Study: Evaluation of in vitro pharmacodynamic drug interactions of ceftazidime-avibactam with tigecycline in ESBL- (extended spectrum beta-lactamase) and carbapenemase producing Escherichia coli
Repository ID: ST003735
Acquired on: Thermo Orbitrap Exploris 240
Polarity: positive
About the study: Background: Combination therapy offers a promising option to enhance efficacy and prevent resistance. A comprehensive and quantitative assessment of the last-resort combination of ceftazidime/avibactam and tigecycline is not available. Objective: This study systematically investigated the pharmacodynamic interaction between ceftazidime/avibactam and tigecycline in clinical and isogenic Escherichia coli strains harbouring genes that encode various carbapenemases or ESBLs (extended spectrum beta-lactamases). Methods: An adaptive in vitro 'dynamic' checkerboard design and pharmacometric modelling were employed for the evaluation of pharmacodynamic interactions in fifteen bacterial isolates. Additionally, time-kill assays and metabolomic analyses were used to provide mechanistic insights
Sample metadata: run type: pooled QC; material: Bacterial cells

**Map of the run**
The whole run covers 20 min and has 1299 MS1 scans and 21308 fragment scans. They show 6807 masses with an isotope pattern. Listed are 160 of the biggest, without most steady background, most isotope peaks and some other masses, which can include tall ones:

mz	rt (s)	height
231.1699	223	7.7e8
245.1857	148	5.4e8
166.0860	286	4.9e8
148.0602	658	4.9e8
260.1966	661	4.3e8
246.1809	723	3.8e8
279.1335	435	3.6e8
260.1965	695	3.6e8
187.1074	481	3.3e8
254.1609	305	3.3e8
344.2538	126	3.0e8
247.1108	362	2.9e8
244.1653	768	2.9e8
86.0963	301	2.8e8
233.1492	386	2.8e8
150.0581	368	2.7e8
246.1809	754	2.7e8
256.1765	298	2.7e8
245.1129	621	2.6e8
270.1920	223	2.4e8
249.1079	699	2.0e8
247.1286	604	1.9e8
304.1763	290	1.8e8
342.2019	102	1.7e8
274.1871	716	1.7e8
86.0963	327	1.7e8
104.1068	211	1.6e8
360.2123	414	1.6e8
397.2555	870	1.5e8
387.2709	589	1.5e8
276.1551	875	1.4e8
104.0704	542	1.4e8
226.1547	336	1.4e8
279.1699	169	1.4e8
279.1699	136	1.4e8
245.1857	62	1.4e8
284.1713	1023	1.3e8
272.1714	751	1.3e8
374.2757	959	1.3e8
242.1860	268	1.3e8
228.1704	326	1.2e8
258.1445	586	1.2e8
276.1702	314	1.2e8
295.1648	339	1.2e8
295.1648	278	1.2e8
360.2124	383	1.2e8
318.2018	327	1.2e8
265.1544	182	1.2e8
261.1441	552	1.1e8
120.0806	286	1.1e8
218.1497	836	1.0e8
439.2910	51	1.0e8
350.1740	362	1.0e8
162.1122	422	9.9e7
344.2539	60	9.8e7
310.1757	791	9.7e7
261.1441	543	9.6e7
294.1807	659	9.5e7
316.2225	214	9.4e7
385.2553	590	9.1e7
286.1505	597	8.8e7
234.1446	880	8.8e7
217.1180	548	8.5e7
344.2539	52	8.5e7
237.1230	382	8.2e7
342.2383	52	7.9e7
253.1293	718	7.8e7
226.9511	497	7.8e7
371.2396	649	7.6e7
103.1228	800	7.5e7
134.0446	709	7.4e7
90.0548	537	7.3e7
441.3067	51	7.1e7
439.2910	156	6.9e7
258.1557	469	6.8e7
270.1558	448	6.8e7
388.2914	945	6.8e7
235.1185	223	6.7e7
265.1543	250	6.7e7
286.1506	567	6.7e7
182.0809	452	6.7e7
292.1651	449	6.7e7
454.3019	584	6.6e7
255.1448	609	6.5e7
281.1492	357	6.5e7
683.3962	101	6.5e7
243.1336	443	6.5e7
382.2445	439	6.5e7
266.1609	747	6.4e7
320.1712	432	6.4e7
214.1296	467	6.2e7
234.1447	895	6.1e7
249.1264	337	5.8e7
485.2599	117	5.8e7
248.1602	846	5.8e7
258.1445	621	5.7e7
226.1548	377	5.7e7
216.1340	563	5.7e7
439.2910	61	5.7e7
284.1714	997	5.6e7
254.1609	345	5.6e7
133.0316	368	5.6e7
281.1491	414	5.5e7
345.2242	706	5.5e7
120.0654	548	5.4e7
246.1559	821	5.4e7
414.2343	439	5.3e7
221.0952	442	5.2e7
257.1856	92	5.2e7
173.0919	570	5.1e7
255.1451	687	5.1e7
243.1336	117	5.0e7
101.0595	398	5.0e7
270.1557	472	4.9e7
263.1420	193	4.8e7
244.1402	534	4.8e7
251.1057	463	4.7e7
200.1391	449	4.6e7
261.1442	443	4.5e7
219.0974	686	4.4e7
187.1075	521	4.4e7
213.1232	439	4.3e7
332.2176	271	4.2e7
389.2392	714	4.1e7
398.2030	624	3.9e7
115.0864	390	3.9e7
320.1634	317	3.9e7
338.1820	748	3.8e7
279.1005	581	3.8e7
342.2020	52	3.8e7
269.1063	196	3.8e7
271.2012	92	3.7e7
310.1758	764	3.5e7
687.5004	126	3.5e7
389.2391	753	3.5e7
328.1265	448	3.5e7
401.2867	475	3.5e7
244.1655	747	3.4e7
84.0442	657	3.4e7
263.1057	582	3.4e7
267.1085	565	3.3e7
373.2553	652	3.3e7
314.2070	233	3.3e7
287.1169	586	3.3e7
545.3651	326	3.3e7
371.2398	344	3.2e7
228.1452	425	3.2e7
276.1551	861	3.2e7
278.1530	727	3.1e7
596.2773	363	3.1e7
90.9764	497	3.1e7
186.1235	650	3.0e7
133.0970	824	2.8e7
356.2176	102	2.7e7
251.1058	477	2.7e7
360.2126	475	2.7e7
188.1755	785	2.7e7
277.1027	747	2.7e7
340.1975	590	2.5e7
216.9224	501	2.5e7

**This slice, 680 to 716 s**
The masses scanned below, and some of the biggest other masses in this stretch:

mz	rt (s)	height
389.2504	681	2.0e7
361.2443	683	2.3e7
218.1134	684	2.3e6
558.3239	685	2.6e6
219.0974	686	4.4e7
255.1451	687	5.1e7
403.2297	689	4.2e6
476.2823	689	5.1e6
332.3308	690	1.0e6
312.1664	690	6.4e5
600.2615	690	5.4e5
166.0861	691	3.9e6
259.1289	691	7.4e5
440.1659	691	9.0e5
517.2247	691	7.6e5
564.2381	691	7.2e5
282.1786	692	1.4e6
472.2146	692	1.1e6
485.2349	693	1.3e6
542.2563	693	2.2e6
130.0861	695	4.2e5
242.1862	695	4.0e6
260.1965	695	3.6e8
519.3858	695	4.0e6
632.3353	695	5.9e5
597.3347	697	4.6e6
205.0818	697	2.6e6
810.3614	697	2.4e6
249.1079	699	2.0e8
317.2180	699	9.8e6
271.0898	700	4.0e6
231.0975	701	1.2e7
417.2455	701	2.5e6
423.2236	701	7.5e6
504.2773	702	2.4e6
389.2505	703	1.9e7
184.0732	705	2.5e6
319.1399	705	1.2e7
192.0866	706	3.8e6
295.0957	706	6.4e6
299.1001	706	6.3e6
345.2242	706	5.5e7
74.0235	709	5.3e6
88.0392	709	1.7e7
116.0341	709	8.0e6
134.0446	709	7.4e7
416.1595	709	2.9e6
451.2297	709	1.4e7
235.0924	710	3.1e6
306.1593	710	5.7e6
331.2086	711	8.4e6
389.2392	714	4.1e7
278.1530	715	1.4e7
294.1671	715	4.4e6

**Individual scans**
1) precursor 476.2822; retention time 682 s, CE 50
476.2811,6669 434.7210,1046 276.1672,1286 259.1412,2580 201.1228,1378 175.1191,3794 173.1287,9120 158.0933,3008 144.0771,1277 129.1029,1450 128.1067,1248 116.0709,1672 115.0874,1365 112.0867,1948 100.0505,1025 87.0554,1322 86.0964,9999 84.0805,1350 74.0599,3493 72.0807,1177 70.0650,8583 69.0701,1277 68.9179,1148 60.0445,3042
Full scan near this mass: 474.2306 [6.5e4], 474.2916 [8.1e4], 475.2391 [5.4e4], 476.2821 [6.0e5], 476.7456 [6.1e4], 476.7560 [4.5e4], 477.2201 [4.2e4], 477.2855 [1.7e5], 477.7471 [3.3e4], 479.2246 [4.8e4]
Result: Ion C19H38N7O7+, likely [M+H]+ of C19H37N7O7; structure open. Class: Polypeptides.
Peak formulas, by exact mass: m/z 60.0445 C2H6NO+; m/z 69.0701 C5H9+; m/z 70.0650 C4H8N+; m/z 72.0807 C4H10N+; m/z 74.0599 C3H8NO+; m/z 84.0805 C5H10N+; m/z 86.0964 C5H12N+; m/z 87.0554 C3H7N2O+; m/z 100.0505 C3H6N3O+; m/z 112.0867 C5H10N3+; m/z 115.0874 C5H11N2O+; m/z 116.0709 C5H10NO2+; m/z 128.1067 C7H14NO+; m/z 129.1029 C6H13N2O+; m/z 144.0771 C5H10N3O2+; m/z 173.1287 C8H17N2O2+; m/z 175.1191 C6H15N4O2+; m/z 201.1228 C9H17N2O3+; m/z 276.1672 C10H22N5O4+; m/z 476.2811 precursor
Chance of each structure for C19H37N7O7 [M+H]+: CCC(C)C(NC(=O)C(N)CO)C(=O)NC(C(=O)NC(CCCNC(=N)N)C(=O)O)C(C)O (in silico), p=0.19; something else, p=0.81

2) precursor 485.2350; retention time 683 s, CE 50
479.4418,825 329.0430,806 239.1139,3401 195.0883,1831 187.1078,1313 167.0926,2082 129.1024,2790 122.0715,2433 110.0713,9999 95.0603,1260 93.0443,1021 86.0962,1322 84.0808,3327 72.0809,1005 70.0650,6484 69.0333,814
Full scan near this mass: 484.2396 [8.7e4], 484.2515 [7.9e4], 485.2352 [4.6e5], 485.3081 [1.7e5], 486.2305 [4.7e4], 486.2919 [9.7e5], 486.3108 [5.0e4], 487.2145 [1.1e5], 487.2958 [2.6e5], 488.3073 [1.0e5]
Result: Ion C20H33N6O8+, likely [M+H]+ of C20H32N6O8; structure open. Class: Polypeptides.
Peak formulas, by exact mass: m/z 69.0333 C4H5O+; m/z 70.0650 C4H8N+; m/z 72.0809 C4H10N+; m/z 84.0808 C5H10N+; m/z 86.0962 C5H12N+; m/z 93.0443 C5H5N2+; m/z 95.0603 C5H7N2+; m/z 110.0713 C5H8N3+; m/z 122.0715 C6H8N3+; m/z 129.1024 C6H13N2O+; m/z 167.0926 C7H11N4O+; m/z 187.1078 C8H15N2O3+; m/z 195.0883 C8H11N4O2+; m/z 239.1139 C10H15N4O3+

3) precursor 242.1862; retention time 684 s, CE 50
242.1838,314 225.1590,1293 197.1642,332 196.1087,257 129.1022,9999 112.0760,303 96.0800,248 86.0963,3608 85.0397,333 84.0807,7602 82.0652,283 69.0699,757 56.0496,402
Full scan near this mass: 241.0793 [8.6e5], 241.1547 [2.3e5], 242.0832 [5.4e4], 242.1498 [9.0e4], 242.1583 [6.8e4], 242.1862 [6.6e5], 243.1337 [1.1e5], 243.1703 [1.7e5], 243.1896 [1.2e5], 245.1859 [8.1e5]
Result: Ion C12H24N3O2+, likely [M+H]+ of C12H23N3O2; structure open.
Peak formulas, by exact mass: m/z 56.0496 C3H6N+; m/z 69.0699 C5H9+; m/z 84.0807 C5H10N+; m/z 86.0963 C5H12N+; m/z 129.1022 C6H13N2O+; m/z 225.1590 C12H21N2O2+ loss of NH3; m/z 242.1838 precursor
Chance of each structure for C12H23N3O2 [M+H]+: 3-(4-aminobutyl)-6-(2-methylpropyl)piperazine-2,5-dione, CC(C)CC1NC(=O)C(CCCCN)NC1=O, p=0.24; 3-(4-aminobutyl)-6-[(2S)-butan-2-yl]piperazine-2,5-dione, CCC(C)C1NC(=O)C(CCCCN)NC1=O (in silico), p=0.04; something else, p=0.72

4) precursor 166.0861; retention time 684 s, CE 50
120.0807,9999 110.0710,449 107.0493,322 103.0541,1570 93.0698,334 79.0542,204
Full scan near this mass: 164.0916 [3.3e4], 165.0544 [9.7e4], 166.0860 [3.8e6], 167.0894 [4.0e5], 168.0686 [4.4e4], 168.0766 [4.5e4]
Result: Neutral formula C9H11NO2 ([M+H]+); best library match Phenylalanine, SMILES NC(Cc1ccccc1)C(=O)O. A positional isomer or stereoisomer could give the same spectrum. (Organic acids and derivatives > Carboxylic acids and derivatives).
Peak formulas, by exact mass: m/z 79.0542 C6H7+ loss of C3H5NO2; m/z 93.0698 C7H9+ loss of C2H3NO2; m/z 103.0541 C8H7+ loss of CH5NO2; m/z 107.0493 C7H7O+ loss of C2H5NO; m/z 120.0807 C8H10N+ loss of CH2O2

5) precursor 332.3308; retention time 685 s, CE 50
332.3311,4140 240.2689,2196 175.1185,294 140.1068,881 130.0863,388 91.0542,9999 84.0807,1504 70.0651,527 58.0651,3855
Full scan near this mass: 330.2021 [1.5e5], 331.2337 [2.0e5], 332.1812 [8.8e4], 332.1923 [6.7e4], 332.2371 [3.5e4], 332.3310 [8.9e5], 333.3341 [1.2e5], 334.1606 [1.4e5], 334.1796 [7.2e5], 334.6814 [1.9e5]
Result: Ion formula C23H42N+; adduct and structure open. Class: Benzene and substituted derivatives.
Peak formulas, by exact mass: m/z 58.0651 C3H8N+; m/z 70.0651 C4H8N+; m/z 84.0807 C5H10N+; m/z 91.0542 C7H7+; m/z 240.2689 C16H34N+ loss of C7H8; m/z 332.3311 precursor

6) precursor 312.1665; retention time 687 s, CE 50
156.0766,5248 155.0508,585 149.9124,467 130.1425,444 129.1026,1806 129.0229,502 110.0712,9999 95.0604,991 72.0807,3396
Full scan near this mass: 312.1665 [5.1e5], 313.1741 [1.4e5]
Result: Ion C13H22N5O4+, likely [M+H]+ of C13H21N5O4; structure open. Class: Polypeptides.
Peak formulas, by exact mass: m/z 72.0807 C4H10N+; m/z 95.0604 C5H7N2+; m/z 110.0712 C5H8N3+; m/z 129.1026 C6H13N2O+; m/z 156.0766 C6H10N3O2+
Chance of each structure for C13H21N5O4 [M+H]+: CC(C)C(NC(=O)CN)C(=O)NC(Cc1cnc[nH]1)C(=O)O, p=0.46; something else, p=0.54

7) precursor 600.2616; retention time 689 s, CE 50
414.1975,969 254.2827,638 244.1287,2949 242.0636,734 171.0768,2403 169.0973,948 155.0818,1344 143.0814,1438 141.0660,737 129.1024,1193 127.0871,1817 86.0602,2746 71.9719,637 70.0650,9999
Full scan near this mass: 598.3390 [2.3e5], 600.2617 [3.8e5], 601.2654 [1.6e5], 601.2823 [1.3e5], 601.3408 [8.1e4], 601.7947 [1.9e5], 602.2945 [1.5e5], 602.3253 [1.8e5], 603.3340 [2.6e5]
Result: Ion C24H38N7O11+, likely [M+H]+ of C24H37N7O11; structure open. Class: Polypeptides.
Peak formulas, by exact mass: m/z 70.0650 C4H8N+; m/z 86.0602 C4H8NO+; m/z 127.0871 C6H11N2O+; m/z 129.1024 C6H13N2O+; m/z 141.0660 C6H9N2O2+; m/z 143.0814 C6H11N2O2+; m/z 155.0818 C7H11N2O2+; m/z 169.0973 C8H13N2O2+; m/z 171.0768 C7H11N2O3+; m/z 244.1287 C10H18N3O4+

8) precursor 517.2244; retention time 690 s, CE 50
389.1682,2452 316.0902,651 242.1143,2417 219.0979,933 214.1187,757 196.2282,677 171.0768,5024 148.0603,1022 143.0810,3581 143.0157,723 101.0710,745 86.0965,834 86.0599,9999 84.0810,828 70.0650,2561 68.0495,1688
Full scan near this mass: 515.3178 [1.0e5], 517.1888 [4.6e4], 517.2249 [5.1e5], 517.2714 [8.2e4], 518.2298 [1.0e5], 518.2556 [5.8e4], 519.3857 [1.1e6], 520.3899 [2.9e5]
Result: Ion C20H33N6O10+, likely [M+H]+ of C20H32N6O10; structure open. Class: Carboxylic acids and derivatives.
Peak formulas, by exact mass: m/z 68.0495 C4H6N+; m/z 70.0650 C4H8N+; m/z 84.0810 C5H10N+; m/z 86.0599 C4H8NO+; m/z 86.0965 C5H12N+; m/z 101.0710 C4H9N2O+; m/z 143.0810 C6H11N2O2+; m/z 148.0603 C5H10NO4+; m/z 171.0768 C7H11N2O3+; m/z 214.1187 C9H16N3O3+

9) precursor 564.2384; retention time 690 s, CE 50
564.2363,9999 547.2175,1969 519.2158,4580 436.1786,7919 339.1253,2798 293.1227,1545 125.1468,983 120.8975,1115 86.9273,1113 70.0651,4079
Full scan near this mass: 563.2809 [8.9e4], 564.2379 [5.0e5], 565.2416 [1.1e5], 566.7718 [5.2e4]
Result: Ion C22H35N7NaO9+, likely [M+Na]+ of C22H35N7O9; structure open.
Peak formulas, by exact mass: m/z 70.0651 C4H8N+; m/z 339.1253 C9H19N6O8+; m/z 519.2158 C21H32N6NaO8+ loss of CH3NO; m/z 564.2363 precursor

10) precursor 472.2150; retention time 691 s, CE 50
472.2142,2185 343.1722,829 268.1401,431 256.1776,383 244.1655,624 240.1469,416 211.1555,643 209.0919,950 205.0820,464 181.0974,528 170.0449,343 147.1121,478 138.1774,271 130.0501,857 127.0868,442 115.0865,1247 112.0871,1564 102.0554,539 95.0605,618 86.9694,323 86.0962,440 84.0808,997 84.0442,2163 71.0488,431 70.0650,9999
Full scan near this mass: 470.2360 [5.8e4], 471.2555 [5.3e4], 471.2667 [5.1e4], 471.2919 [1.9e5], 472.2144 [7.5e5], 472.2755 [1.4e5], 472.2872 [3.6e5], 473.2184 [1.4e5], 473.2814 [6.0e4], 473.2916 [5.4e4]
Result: Ion C18H30N7O8+, likely [M+H]+ of C18H29N7O8; structure open. Class: Polypeptides.
Peak formulas, by exact mass: m/z 70.0650 C4H8N+; m/z 71.0488 C4H7O+; m/z 84.0442 C4H6NO+; m/z 84.0808 C5H10N+; m/z 86.0962 C5H12N+; m/z 95.0605 C5H7N2+; m/z 102.0554 C4H8NO2+; m/z 112.0871 C5H10N3+; m/z 115.0865 C5H11N2O+; m/z 127.0868 C6H11N2O+; m/z 130.0501 C5H8NO3+; m/z 147.1121 C6H15N2O2+; m/z 181.0974 C9H13N2O2+; m/z 205.0820 C7H13N2O5+; m/z 209.0919 C10H13N2O3+; m/z 211.1555 C10H19N4O+; m/z 244.1655 C11H22N3O3+; m/z 268.1401 C11H18N5O3+; m/z 343.1722 C13H23N6O5+; m/z 472.2142 precursor
Chance of each structure for C18H29N7O8 [M+H]+: N=C(N)NCCCC(NC(=O)C1CCC(=O)N1)C(=O)NCC(=O)NC(CCC(=O)O)C(=O)O (in silico), p=0.15; something else, p=0.85

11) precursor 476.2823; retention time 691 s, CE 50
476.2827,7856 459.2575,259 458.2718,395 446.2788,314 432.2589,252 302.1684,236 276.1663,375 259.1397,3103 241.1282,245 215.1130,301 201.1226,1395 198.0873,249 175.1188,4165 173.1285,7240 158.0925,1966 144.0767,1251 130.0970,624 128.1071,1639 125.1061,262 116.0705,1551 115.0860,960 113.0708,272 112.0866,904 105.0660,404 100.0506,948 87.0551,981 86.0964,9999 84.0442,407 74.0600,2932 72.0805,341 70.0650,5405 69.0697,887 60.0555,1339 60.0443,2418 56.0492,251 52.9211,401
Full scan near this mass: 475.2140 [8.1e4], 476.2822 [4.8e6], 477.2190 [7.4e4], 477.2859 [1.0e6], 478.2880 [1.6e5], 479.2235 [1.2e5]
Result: Ion C19H38N7O7+, likely [M+H]+ of C19H37N7O7; structure open. Class: Polypeptides.
Peak formulas, by exact mass: m/z 60.0443 C2H6NO+; m/z 69.0697 C5H9+; m/z 70.0650 C4H8N+; m/z 74.0600 C3H8NO+; m/z 84.0442 C4H6NO+; m/z 86.0964 C5H12N+; m/z 87.0551 C3H7N2O+; m/z 100.0506 C3H6N3O+; m/z 105.0660 C3H9N2O2+; m/z 112.0866 C5H10N3+; m/z 115.0860 C5H11N2O+; m/z 116.0705 C5H10NO2+; m/z 128.1071 C7H14NO+; m/z 130.0970 C5H12N3O+; m/z 144.0767 C5H10N3O2+; m/z 158.0925 C6H12N3O2+; m/z 173.1285 C8H17N2O2+; m/z 175.1188 C6H15N4O2+; m/z 201.1226 C9H17N2O3+; m/z 259.1397 C10H19N4O4+; m/z 476.2827 precursor
Chance of each structure for C19H37N7O7 [M+H]+: CCC(C)C(NC(=O)C(N)CO)C(=O)NC(C(=O)NC(CCCNC(=N)N)C(=O)O)C(C)O (in silico), p=0.19; something else, p=0.81

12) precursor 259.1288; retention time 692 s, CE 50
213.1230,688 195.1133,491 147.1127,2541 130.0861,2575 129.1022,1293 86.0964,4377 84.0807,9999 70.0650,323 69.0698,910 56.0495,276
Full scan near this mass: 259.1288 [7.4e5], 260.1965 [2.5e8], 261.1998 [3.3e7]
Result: Ion C11H19N2O5+, likely [M+H]+ of C11H18N2O5; structure open. Class: Carboxylic acids and derivatives.
Peak formulas, by exact mass: m/z 69.0698 C5H9+; m/z 84.0807 C5H10N+; m/z 86.0964 C5H12N+; m/z 129.1022 C6H13N2O+; m/z 130.0861 C6H12NO2+; m/z 147.1127 C6H15N2O2+; m/z 195.1133 C10H15N2O2+ loss of CH2O2 + H2O; m/z 213.1230 C10H17N2O3+ loss of CH2O2

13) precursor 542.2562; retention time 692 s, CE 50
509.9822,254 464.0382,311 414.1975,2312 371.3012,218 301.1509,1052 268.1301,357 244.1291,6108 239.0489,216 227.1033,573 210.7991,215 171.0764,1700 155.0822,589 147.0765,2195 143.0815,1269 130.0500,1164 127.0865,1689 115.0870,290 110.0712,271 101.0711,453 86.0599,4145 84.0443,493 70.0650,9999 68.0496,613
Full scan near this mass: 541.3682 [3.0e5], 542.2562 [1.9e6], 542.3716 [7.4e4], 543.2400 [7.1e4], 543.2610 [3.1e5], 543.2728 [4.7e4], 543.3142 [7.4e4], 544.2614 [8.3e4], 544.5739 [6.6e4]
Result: Elutes with scan 9, and the two masses fit one molecule, C22H35N7O9, as [M+Na]+ there and [M+H]+ here. That would make the ion C22H36N7O9+.
Peak formulas, by exact mass: m/z 68.0496 C4H6N+; m/z 70.0650 C4H8N+; m/z 84.0443 C4H6NO+; m/z 86.0599 C4H8NO+; m/z 101.0711 C4H9N2O+; m/z 127.0865 C6H11N2O+; m/z 130.0500 C5H8NO3+; m/z 143.0815 C6H11N2O2+; m/z 147.0765 C5H11N2O3+; m/z 155.0822 C7H11N2O2+; m/z 171.0764 C7H11N2O3+; m/z 244.1291 C10H18N3O4+; m/z 301.1509 C12H21N4O5+; m/z 414.1975 C17H28N5O7+

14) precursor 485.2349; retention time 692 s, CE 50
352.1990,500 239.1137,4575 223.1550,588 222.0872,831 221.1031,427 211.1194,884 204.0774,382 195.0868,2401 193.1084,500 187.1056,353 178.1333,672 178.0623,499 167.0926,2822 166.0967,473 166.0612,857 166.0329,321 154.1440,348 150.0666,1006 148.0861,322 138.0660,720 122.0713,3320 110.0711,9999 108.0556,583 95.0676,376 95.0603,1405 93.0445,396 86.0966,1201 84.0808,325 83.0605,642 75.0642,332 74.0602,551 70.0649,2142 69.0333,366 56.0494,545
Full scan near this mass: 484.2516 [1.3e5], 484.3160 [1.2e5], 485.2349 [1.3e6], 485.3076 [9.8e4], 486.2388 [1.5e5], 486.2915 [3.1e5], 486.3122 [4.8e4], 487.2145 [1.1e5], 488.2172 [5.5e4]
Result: Ion C20H33N6O8+, likely [M+H]+ of C20H32N6O8; structure open. Class: Polypeptides.
Peak formulas, by exact mass: m/z 56.0494 C3H6N+; m/z 70.0649 C4H8N+; m/z 74.0602 C3H8NO+; m/z 83.0605 C4H7N2+; m/z 86.0966 C5H12N+; m/z 95.0603 C5H7N2+; m/z 108.0556 C5H6N3+; m/z 110.0711 C5H8N3+; m/z 122.0713 C6H8N3+; m/z 138.0660 C6H8N3O+; m/z 150.0666 C7H8N3O+; m/z 166.0612 C7H8N3O2+; m/z 166.0967 C8H12N3O+; m/z 167.0926 C7H11N4O+; m/z 178.1333 C10H16N3+; m/z 193.1084 C9H13N4O+; m/z 211.1194 C9H15N4O2+; m/z 221.1031 C10H13N4O2+; m/z 222.0872 C10H12N3O3+; m/z 223.1550 C11H19N4O+; m/z 239.1137 C10H15N4O3+

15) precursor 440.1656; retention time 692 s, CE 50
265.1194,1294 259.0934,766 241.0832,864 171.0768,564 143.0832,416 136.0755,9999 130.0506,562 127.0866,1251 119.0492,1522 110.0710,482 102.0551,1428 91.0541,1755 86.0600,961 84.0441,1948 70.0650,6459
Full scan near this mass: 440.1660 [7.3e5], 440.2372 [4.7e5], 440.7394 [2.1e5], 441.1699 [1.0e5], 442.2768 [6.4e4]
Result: Ion C19H26N3O9+, likely [M+H]+ of C19H25N3O9; structure open. Class: Polypeptides.
Peak formulas, by exact mass: m/z 70.0650 C4H8N+; m/z 84.0441 C4H6NO+; m/z 86.0600 C4H8NO+; m/z 91.0541 C7H7+; m/z 102.0551 C4H8NO2+; m/z 110.0710 C5H8N3+; m/z 119.0492 C8H7O+; m/z 127.0866 C6H11N2O+; m/z 130.0506 C5H8NO3+; m/z 136.0755 C8H10NO+; m/z 171.0768 C7H11N2O3+
Chance of each structure for C19H25N3O9 [M+H]+: Tyr-Glu-Glu, NC(Cc1ccc(O)cc1)C(=O)NC(CCC(=O)O)C(=O)NC(CCC(=O)O)C(=O)O, p=0.49; Glu-Tyr-Glu, NC(CCC(=O)O)C(=O)NC(Cc1ccc(O)cc1)C(=O)NC(CCC(=O)O)C(=O)O, p=0.18; something else, p=0.33

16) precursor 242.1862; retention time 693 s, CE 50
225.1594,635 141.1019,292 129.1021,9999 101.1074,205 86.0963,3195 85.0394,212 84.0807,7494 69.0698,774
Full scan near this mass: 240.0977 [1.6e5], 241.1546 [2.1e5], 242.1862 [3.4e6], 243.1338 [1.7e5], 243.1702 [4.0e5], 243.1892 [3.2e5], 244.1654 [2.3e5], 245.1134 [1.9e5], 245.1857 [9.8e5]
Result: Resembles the [M+H]+ spectrum of H-Lys-Leu-OH (CC(C)CC(NC(=O)C(N)CCCCN)C(=O)O, m/z 260.1969); the precursor differs by -H2O. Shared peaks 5, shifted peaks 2. Ion formula C12H24N3O2+. The scaffold is a hypothesis.
Peak formulas, by exact mass: m/z 84.0807 C5H10N+; m/z 86.0963 C5H12N+; m/z 101.1074 C5H13N2+; m/z 129.1021 C6H13N2O+; m/z 225.1594 C12H21N2O2+ loss of NH3

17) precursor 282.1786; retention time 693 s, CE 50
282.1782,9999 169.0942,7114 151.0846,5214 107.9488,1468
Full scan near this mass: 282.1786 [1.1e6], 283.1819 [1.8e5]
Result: Ion formula C12H25N3NaO3+; adduct and structure open. Class: Carboxylic acids and derivatives.
Peak formulas, by exact mass: m/z 151.0846 C6H12N2NaO+; m/z 169.0942 C6H14N2NaO2+; m/z 282.1782 precursor

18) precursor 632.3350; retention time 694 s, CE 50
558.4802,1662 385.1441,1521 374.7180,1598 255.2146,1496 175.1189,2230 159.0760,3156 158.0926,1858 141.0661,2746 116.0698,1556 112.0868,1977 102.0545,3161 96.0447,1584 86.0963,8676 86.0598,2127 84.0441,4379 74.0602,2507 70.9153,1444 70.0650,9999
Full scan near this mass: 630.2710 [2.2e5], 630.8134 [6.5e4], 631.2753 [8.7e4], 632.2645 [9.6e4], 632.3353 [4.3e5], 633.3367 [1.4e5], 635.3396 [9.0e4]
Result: Ion C25H46N9O10+, likely [M+H]+ of C25H45N9O10; structure open. Class: Polypeptides.
Peak formulas, by exact mass: m/z 70.0650 C4H8N+; m/z 74.0602 C3H8NO+; m/z 84.0441 C4H6NO+; m/z 86.0598 C4H8NO+; m/z 86.0963 C5H12N+; m/z 96.0447 C5H6NO+; m/z 102.0545 C4H8NO2+; m/z 112.0868 C5H10N3+; m/z 116.0698 C5H10NO2+; m/z 141.0661 C6H9N2O2+; m/z 158.0926 C6H12N3O2+; m/z 159.0760 C6H11N2O3+; m/z 175.1189 C6H15N4O2+

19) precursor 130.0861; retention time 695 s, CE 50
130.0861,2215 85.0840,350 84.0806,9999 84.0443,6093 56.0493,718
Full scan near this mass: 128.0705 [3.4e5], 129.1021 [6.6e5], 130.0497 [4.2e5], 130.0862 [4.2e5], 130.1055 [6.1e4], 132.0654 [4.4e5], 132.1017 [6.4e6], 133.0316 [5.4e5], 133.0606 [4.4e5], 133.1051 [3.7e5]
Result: Ion formula C6H12NO2+; adduct and structure open. Class: Carboxylic acids and derivatives. May be an in-source fragment.
Peak formulas, by exact mass: m/z 56.0493 C3H6N+ loss of C3H6O2; m/z 84.0443 C4H6NO+ loss of C2H6O; m/z 84.0806 C5H10N+ loss of CH2O2; m/z 130.0861 precursor

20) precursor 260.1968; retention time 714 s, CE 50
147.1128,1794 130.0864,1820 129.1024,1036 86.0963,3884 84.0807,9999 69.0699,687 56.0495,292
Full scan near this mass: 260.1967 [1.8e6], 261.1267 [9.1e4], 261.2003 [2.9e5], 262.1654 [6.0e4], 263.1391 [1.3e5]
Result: [M+H]+ of H-Lys-Leu-OH (C12H25N3O3); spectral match. CC(C)CC(NC(=O)C(N)CCCCN)C(=O)O Ambiguous: isoleucyl-lysine (CCC(C)C(N)C(=O)NC(CCCCN)C(=O)O) fits too. Class: Carboxylic acids and derivatives.
Peak formulas, by exact mass: m/z 56.0495 C3H6N+; m/z 84.0807 C5H10N+; m/z 86.0963 C5H12N+; m/z 129.1024 C6H13N2O+; m/z 130.0864 C6H12NO2+; m/z 147.1128 C6H15N2O2+

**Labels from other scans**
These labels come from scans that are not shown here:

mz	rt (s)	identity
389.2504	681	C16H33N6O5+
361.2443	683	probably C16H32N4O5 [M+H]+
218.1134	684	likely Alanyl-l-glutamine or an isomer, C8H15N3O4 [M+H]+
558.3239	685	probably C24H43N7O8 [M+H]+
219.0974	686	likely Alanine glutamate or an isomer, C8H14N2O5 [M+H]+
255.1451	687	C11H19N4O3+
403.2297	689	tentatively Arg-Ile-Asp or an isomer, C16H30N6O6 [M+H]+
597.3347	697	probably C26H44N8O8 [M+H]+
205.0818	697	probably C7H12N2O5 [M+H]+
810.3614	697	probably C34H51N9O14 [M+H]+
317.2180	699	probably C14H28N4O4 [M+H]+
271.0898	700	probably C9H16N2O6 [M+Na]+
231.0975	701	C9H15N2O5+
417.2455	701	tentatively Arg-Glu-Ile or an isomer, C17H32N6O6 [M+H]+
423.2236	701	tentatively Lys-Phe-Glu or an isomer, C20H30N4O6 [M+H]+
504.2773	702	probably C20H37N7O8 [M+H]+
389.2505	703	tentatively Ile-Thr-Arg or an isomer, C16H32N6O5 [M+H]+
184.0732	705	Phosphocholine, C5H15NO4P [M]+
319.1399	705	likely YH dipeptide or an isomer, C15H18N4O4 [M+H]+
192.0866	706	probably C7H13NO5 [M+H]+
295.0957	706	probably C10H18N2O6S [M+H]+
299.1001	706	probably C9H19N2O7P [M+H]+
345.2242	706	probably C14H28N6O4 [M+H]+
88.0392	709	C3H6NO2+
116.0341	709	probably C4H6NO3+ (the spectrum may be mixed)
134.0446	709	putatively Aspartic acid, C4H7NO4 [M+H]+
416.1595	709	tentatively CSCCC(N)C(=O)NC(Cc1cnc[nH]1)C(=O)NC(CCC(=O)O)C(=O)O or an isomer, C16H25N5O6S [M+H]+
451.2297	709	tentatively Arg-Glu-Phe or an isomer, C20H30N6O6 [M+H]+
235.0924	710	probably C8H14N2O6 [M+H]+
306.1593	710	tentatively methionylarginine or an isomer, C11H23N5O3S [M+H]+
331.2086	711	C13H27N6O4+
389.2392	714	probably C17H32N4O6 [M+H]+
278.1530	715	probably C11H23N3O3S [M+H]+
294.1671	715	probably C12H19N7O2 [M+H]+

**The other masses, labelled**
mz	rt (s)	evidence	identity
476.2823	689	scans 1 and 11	probably C19H37N7O7 [M+H]+
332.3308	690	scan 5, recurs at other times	C23H42N+ (perhaps background, or a peak's tail)
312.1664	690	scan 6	probably C13H21N5O4 [M+H]+
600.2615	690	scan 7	probably C24H37N7O11 [M+H]+
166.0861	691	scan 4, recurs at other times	putatively Phenylalanine, C9H11NO2 [M+H]+ (perhaps background, or a peak's tail)
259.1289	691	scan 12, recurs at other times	probably C11H18N2O5 [M+H]+ (perhaps background, or a peak's tail)
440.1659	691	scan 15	probably C19H25N3O9 [M+H]+
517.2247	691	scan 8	probably C20H32N6O10 [M+H]+
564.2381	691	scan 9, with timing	probably [M+Na]+ of the molecule that gives 542.2563 (C22H35N7O9)
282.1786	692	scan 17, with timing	probably [M+Na]+ of the molecule that gives 260.1965 (putatively H-Lys-Leu-OH or an isomer)
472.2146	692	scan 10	probably C18H29N7O8 [M+H]+
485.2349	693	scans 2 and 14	probably C20H32N6O8 [M+H]+
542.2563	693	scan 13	probably C22H35N7O9 [M+H]+
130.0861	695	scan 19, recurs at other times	C6H12NO2+ (perhaps background, or a peak's tail)
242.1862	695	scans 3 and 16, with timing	probably [M+H-H2O]+ of the molecule that gives 260.1965 (putatively H-Lys-Leu-OH or an isomer)
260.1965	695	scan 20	putatively H-Lys-Leu-OH or an isomer, C12H25N3O3 [M+H]+
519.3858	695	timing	probably [2M+H]+ of the molecule that gives 260.1965 (putatively H-Lys-Leu-OH or an isomer)
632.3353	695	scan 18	probably C25H45N9O10 [M+H]+
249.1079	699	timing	probably [M+H]+ of the molecule that gives 271.0898 (C9H16N2O6)
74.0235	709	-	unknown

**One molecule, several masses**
- At 693 s, 2 masses probably come from one molecule, C22H35N7O9: 542.2563 [M+H]+ and 564.2381 [M+Na]+.
- At 695 s, 4 masses probably come from one molecule, putatively H-Lys-Leu-OH or an isomer (C12H25N3O3): 260.1965 [M+H]+, 282.1786 [M+Na]+, 242.1862 [M+H-H2O]+ and 519.3858 [2M+H]+.
- At 700 s, 2 masses probably come from one molecule, C9H16N2O6: 271.0898 [M+Na]+ and 249.1079 [M+H]+.